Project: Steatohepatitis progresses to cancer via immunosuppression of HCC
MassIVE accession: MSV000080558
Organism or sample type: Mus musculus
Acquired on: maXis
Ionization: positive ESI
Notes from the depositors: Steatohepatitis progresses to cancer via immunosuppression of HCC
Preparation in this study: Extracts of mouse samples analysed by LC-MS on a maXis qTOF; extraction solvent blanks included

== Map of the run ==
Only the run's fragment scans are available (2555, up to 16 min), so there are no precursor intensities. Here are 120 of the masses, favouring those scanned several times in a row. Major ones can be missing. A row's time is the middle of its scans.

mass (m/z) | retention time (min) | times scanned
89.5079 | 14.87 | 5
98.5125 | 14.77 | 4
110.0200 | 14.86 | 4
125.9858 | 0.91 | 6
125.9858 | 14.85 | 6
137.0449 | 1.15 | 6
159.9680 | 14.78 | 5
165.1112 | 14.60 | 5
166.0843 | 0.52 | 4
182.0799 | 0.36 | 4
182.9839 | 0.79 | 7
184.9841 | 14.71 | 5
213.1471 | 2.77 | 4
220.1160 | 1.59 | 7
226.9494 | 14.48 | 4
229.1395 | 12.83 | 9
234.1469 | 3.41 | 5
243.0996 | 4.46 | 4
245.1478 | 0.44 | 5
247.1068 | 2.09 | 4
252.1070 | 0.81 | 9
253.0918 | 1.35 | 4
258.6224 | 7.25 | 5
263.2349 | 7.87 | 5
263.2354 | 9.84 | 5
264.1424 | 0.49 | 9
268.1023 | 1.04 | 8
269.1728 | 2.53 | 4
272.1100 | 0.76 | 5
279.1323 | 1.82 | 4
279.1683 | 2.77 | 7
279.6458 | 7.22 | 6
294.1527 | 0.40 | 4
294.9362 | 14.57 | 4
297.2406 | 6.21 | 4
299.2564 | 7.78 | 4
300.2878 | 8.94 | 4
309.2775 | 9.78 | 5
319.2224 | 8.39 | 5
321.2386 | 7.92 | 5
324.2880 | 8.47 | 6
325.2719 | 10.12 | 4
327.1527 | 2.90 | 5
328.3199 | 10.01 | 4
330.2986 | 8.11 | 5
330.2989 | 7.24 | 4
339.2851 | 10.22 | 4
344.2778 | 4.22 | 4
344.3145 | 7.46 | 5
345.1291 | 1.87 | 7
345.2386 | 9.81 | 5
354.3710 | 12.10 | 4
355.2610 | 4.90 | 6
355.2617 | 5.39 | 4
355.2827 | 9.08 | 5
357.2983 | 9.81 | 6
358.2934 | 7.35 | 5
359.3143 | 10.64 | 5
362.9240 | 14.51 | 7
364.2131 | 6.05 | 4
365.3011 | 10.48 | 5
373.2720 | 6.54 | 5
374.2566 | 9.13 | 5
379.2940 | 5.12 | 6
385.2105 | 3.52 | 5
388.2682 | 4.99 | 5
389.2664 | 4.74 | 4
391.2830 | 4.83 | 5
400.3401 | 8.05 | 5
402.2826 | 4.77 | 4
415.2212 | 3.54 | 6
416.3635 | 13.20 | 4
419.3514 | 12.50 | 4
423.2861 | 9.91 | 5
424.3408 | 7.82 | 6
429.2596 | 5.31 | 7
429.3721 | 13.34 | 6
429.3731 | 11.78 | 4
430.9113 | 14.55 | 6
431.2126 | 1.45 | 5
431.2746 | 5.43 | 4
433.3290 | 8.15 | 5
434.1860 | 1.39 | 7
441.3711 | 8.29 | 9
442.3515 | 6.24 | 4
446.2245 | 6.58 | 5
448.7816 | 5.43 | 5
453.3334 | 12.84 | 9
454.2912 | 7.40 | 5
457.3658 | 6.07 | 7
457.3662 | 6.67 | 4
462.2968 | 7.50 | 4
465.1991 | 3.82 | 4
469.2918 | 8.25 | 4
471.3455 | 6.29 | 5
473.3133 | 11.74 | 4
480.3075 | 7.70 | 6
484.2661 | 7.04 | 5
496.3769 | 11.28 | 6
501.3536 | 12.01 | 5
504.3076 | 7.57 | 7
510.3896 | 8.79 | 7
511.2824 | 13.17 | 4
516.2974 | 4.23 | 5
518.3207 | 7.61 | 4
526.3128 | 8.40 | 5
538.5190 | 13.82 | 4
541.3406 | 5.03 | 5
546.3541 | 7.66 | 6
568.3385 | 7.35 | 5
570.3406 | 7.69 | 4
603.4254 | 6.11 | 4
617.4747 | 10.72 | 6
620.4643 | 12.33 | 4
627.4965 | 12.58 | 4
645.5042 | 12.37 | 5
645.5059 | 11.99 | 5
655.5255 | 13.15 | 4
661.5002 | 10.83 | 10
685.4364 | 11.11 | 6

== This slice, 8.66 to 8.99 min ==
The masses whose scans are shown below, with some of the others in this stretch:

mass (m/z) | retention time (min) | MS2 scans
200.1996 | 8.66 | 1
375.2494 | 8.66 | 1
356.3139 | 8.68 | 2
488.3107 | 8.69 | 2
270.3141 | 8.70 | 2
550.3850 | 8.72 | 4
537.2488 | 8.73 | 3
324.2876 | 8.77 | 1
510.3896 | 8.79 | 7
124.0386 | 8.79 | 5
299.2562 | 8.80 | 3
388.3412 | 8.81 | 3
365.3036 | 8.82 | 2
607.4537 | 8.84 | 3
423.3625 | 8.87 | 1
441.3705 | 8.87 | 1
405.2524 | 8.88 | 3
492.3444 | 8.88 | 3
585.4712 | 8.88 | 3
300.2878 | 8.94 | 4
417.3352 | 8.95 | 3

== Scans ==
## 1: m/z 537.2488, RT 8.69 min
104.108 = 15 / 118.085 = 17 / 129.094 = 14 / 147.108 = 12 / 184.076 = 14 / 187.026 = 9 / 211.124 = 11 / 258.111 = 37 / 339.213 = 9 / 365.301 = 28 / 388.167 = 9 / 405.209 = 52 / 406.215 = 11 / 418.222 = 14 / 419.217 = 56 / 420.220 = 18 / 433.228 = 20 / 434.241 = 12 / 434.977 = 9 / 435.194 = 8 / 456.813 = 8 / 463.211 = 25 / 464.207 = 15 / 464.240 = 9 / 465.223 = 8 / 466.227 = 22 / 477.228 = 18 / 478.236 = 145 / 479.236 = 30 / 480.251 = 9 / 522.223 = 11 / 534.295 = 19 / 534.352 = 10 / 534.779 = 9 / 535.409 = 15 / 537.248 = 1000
Tentative composition C32H33N4O4+. A better scan would help confirm this.

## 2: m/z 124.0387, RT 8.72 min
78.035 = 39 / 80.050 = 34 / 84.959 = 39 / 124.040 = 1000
Tentatively nicotinic acid, O=C(O)c1cccnc1 or a related isomer (C6H5NO2, [M+H]+). Likely class: Pyridines and derivatives.
Fragment ions: 78.035 C5H4N+; 80.050 C5H6N+; 124.040 C6H6NO2+ precursor
Chance of each structure for C6H5NO2 [M+H]+: nicotinic acid, O=C(O)c1cccnc1 (0.38); not listed (0.62)

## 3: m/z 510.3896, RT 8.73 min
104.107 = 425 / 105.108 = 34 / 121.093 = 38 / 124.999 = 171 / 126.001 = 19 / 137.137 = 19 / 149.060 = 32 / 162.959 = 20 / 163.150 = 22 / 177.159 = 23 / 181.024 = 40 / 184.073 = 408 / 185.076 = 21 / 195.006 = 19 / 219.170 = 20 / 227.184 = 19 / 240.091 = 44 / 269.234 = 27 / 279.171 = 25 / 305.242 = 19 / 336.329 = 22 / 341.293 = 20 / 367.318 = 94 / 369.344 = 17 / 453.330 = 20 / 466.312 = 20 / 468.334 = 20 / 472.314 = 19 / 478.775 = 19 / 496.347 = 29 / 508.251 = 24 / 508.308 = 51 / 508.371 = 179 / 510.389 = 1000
Ion C26H57NO6P+, likely [M+H]+ of C26H56NO6P; structure open. Likely class: Glycerophospholipids.
Fragment ions: 104.107 C5H14NO+; 124.999 C2H6O4P+; 149.060 C9H9O2+; 181.024 C5H10O5P+; 184.073 C5H15NO4P+; 367.318 C23H43O3+; 453.330 C23H50O6P+; 510.389 C26H57NO6P+ precursor

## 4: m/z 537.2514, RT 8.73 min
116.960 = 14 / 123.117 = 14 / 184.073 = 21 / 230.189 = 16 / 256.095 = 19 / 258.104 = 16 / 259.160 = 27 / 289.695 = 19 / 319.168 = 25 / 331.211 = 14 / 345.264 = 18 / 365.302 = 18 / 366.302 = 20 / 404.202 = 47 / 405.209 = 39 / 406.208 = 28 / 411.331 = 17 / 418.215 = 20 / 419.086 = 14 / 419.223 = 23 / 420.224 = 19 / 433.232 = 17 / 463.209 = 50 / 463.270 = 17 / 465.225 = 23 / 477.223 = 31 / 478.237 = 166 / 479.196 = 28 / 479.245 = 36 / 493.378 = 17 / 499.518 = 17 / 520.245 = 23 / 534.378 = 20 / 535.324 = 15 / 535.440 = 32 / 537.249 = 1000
Tentative composition C32H33N4O4+. A better scan would help confirm this.

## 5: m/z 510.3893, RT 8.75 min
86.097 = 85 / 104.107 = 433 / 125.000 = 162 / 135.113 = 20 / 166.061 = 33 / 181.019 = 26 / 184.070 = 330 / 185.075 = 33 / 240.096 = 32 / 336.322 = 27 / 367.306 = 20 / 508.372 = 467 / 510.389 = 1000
Ion formula C26H57NO6P+; adduct and structure open.

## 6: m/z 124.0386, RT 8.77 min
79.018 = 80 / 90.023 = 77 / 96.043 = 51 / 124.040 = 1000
Ion C6H6NO2+, likely [M+H]+ of C6H5NO2; structure open.
Fragment ions: 79.018 C5H3O+; 96.043 C5H6NO+; 124.040 C6H6NO2+ precursor
Chance of each structure for C6H5NO2 [M+H]+: Picolinic acid, O=C(O)c1ccccn1 (0.36); 3-aminocyclohexa-3,5-diene-1,2-dione, NC1=CC=CC(=O)C1=O (0.06); 7H-1,4-oxazepin-2-ylidenemethanone, O=C=C1C=NC=CCO1 (0.04); not listed (0.54)

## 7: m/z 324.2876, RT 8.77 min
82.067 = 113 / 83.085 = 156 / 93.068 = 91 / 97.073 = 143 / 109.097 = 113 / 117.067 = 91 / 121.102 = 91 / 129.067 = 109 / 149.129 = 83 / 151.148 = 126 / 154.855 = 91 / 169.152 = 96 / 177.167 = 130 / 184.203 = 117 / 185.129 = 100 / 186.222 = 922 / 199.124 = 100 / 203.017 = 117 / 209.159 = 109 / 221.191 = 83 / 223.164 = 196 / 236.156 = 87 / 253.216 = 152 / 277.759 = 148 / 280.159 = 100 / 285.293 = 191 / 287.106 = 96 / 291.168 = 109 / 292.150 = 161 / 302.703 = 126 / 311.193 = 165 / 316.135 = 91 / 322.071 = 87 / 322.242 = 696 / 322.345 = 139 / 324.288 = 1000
Tentative composition C20H38NO2+.

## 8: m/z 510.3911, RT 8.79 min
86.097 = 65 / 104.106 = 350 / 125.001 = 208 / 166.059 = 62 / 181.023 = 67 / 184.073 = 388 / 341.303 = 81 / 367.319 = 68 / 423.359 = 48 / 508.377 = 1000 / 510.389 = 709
Ion formula C26H57NO6P+; adduct and structure open.

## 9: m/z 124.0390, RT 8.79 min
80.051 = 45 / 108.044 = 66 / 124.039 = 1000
Tentative composition C6H6NO2+. A better scan would help confirm this.

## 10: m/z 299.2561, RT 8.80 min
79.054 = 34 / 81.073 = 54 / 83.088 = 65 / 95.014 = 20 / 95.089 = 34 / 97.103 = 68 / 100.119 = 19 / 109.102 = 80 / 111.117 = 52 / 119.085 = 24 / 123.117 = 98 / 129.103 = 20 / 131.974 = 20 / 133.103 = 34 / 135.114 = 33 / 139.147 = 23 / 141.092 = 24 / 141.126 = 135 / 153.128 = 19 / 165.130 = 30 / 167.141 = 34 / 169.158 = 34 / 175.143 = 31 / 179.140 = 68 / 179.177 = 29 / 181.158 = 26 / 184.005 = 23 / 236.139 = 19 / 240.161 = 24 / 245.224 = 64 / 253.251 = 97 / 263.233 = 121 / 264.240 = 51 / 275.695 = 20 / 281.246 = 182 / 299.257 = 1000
Losses from the precursor: H2O to 281.246, 2 H2O to 263.233, CH2O2 to 253.251, 3 H2O to 245.224. Small ions: 153.128 C10H17O+, 139.147 C10H19+, 123.117 C9H15+, 111.117 C8H15+, 109.102 C8H13+, 79.054 C6H7+.

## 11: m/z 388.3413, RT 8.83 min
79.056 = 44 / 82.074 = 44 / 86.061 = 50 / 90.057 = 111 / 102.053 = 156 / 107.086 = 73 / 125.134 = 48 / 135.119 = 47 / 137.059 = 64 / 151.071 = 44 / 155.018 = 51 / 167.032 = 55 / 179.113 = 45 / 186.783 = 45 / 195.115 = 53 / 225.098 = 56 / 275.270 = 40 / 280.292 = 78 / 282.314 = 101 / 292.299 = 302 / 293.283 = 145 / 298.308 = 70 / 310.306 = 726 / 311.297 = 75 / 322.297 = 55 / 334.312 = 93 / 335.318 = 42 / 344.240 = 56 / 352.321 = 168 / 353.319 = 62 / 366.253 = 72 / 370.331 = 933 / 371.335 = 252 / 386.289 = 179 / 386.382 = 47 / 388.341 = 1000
Likely the lipid Cer 22:0;O3 (C22H45NO4, [M+H]+).
Fragment ions: 86.061 C4H8NO+; 102.053 C4H8NO2+; 107.086 C8H11+; 137.059 C8H9O2+; 275.270 C20H35+; 282.314 C19H40N+; 292.299 C20H38N+; 293.283 C20H37O+; 298.308 C19H40NO+; 310.306 C20H40NO+; 352.321 C22H42NO2+; 370.331 C22H44NO3+; 388.341 C22H46NO4+ precursor

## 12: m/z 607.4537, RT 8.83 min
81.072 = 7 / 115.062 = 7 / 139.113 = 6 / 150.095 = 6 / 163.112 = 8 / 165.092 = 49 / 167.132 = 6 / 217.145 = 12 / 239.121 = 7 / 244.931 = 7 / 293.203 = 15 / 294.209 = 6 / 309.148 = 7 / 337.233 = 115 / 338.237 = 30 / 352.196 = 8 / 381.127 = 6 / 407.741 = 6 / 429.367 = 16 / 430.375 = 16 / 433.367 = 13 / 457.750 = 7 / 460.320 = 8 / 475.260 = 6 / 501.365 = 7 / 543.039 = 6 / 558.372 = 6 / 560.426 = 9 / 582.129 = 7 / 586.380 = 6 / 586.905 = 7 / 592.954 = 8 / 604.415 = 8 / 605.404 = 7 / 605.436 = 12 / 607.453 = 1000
Tentative composition C34H64NaO7+. A better scan would help confirm this.
Fragment ions: 163.112 C11H15O+; 429.367 C27H50NaO2+; 433.367 C28H49O3+; 607.453 C34H64NaO7+ precursor

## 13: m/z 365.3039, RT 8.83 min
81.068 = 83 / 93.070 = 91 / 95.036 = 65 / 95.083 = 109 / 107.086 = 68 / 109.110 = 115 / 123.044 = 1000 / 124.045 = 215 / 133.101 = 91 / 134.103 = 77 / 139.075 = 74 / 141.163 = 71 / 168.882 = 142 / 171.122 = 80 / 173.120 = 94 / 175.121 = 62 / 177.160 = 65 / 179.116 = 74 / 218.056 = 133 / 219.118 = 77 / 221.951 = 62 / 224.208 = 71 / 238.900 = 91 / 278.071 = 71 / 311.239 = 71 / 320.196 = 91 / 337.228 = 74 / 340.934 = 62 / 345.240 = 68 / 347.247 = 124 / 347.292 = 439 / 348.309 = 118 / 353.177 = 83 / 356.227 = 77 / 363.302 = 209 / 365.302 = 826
Tentative composition C23H41O3+.
Fragment ions: 81.068 C6H9+; 93.070 C7H9+; 107.086 C8H11+; 123.044 C7H7O2+; 133.101 C10H13+; 139.075 C8H11O2+; 141.163 C10H21+; 347.292 C23H39O2+; 365.302 C23H41O3+ precursor

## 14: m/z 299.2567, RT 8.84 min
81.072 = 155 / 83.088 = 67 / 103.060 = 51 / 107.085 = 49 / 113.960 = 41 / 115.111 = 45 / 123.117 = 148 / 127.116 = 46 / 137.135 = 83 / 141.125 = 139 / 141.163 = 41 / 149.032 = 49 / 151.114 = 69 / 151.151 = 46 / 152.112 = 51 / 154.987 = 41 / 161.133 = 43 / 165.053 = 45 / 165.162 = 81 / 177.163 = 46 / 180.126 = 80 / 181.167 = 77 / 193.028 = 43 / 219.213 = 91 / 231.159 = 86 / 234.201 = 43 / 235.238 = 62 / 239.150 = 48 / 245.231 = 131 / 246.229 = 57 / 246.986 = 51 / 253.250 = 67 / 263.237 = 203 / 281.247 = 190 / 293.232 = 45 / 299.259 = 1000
Ion formula C18H35O3+; adduct and structure open.

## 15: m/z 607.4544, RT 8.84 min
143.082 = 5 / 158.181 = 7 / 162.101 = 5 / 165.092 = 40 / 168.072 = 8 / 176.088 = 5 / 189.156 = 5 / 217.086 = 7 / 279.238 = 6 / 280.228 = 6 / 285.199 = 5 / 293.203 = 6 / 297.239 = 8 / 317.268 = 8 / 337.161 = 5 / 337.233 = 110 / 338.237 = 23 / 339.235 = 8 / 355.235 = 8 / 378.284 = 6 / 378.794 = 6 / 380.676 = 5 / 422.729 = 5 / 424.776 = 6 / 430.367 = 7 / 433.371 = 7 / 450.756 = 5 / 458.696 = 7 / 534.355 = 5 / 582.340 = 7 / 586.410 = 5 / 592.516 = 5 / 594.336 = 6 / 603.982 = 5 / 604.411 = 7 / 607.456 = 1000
Tentative composition C34H64NaO7+. A better scan would help confirm this.
Fragment ions: 217.086 C13H13O3+; 317.268 C18H37O4+; 337.161 C16H26NaO6+; 607.456 C34H64NaO7+ precursor

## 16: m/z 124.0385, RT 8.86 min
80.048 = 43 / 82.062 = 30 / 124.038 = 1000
Likely nicotinic acid, O=C(O)c1cccnc1 (C6H5NO2, [M+H]+). Likely class: Pyridines and derivatives. A better scan would help confirm this.
Fragment ions: 80.048 C5H6N+; 124.038 C6H6NO2+ precursor
Chance of each structure for C6H5NO2 [M+H]+: nicotinic acid, O=C(O)c1cccnc1 (0.74); Isonicotinic acid, O=C(O)c1ccncc1 (0.07); not listed (0.19)

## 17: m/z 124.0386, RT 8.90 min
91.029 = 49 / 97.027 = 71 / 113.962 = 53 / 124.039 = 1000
Tentative composition C6H6NO2+.

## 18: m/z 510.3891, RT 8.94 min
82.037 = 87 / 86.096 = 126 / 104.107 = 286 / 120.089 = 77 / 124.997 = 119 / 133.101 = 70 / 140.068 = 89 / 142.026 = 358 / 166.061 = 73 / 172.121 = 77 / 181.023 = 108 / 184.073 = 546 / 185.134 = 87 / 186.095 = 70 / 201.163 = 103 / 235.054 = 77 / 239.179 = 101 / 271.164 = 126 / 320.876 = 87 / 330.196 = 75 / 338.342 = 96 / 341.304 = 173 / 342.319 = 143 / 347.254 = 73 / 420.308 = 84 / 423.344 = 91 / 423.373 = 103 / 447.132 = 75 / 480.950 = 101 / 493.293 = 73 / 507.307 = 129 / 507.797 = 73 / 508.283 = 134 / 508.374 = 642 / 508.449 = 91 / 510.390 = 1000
Tentative composition C26H57NO6P+.

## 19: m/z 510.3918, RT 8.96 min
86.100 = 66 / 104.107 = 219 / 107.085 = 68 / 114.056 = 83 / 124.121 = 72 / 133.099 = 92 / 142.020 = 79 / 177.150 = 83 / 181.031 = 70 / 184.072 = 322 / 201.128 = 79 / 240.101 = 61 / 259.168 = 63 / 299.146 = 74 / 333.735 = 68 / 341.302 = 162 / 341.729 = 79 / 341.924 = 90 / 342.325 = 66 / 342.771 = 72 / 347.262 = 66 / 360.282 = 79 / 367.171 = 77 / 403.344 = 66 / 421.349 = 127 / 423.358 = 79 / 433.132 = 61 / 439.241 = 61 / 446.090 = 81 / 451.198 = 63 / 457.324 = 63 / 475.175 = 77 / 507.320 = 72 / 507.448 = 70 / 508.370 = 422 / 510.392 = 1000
Tentative composition C26H57NO6P+. A better scan would help confirm this.

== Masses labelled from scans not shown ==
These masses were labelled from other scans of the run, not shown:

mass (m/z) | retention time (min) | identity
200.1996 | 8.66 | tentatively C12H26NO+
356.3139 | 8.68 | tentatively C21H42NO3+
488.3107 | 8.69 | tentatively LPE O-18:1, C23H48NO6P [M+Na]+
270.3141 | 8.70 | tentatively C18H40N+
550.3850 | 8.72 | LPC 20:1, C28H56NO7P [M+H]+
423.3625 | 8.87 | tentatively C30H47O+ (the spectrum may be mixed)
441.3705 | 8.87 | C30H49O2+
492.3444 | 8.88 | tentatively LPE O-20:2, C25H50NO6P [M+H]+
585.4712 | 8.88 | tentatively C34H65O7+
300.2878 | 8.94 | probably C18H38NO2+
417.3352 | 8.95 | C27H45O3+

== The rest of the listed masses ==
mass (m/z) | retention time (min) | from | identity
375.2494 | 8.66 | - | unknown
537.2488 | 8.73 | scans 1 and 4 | tentatively C32H33N4O4+
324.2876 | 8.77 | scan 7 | tentatively C20H38NO2+
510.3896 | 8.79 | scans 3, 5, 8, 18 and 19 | probably C26H56NO6P [M+H]+
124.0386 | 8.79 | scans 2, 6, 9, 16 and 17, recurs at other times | likely nicotinic acid, C6H5NO2 [M+H]+ (perhaps background, or a peak's tail)
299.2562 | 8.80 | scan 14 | probably C18H35O3+
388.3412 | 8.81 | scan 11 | likely Cer 22:0;O3, C22H45NO4 [M+H]+
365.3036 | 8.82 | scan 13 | tentatively C23H41O3+
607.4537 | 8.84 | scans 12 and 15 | tentatively C34H64NaO7+
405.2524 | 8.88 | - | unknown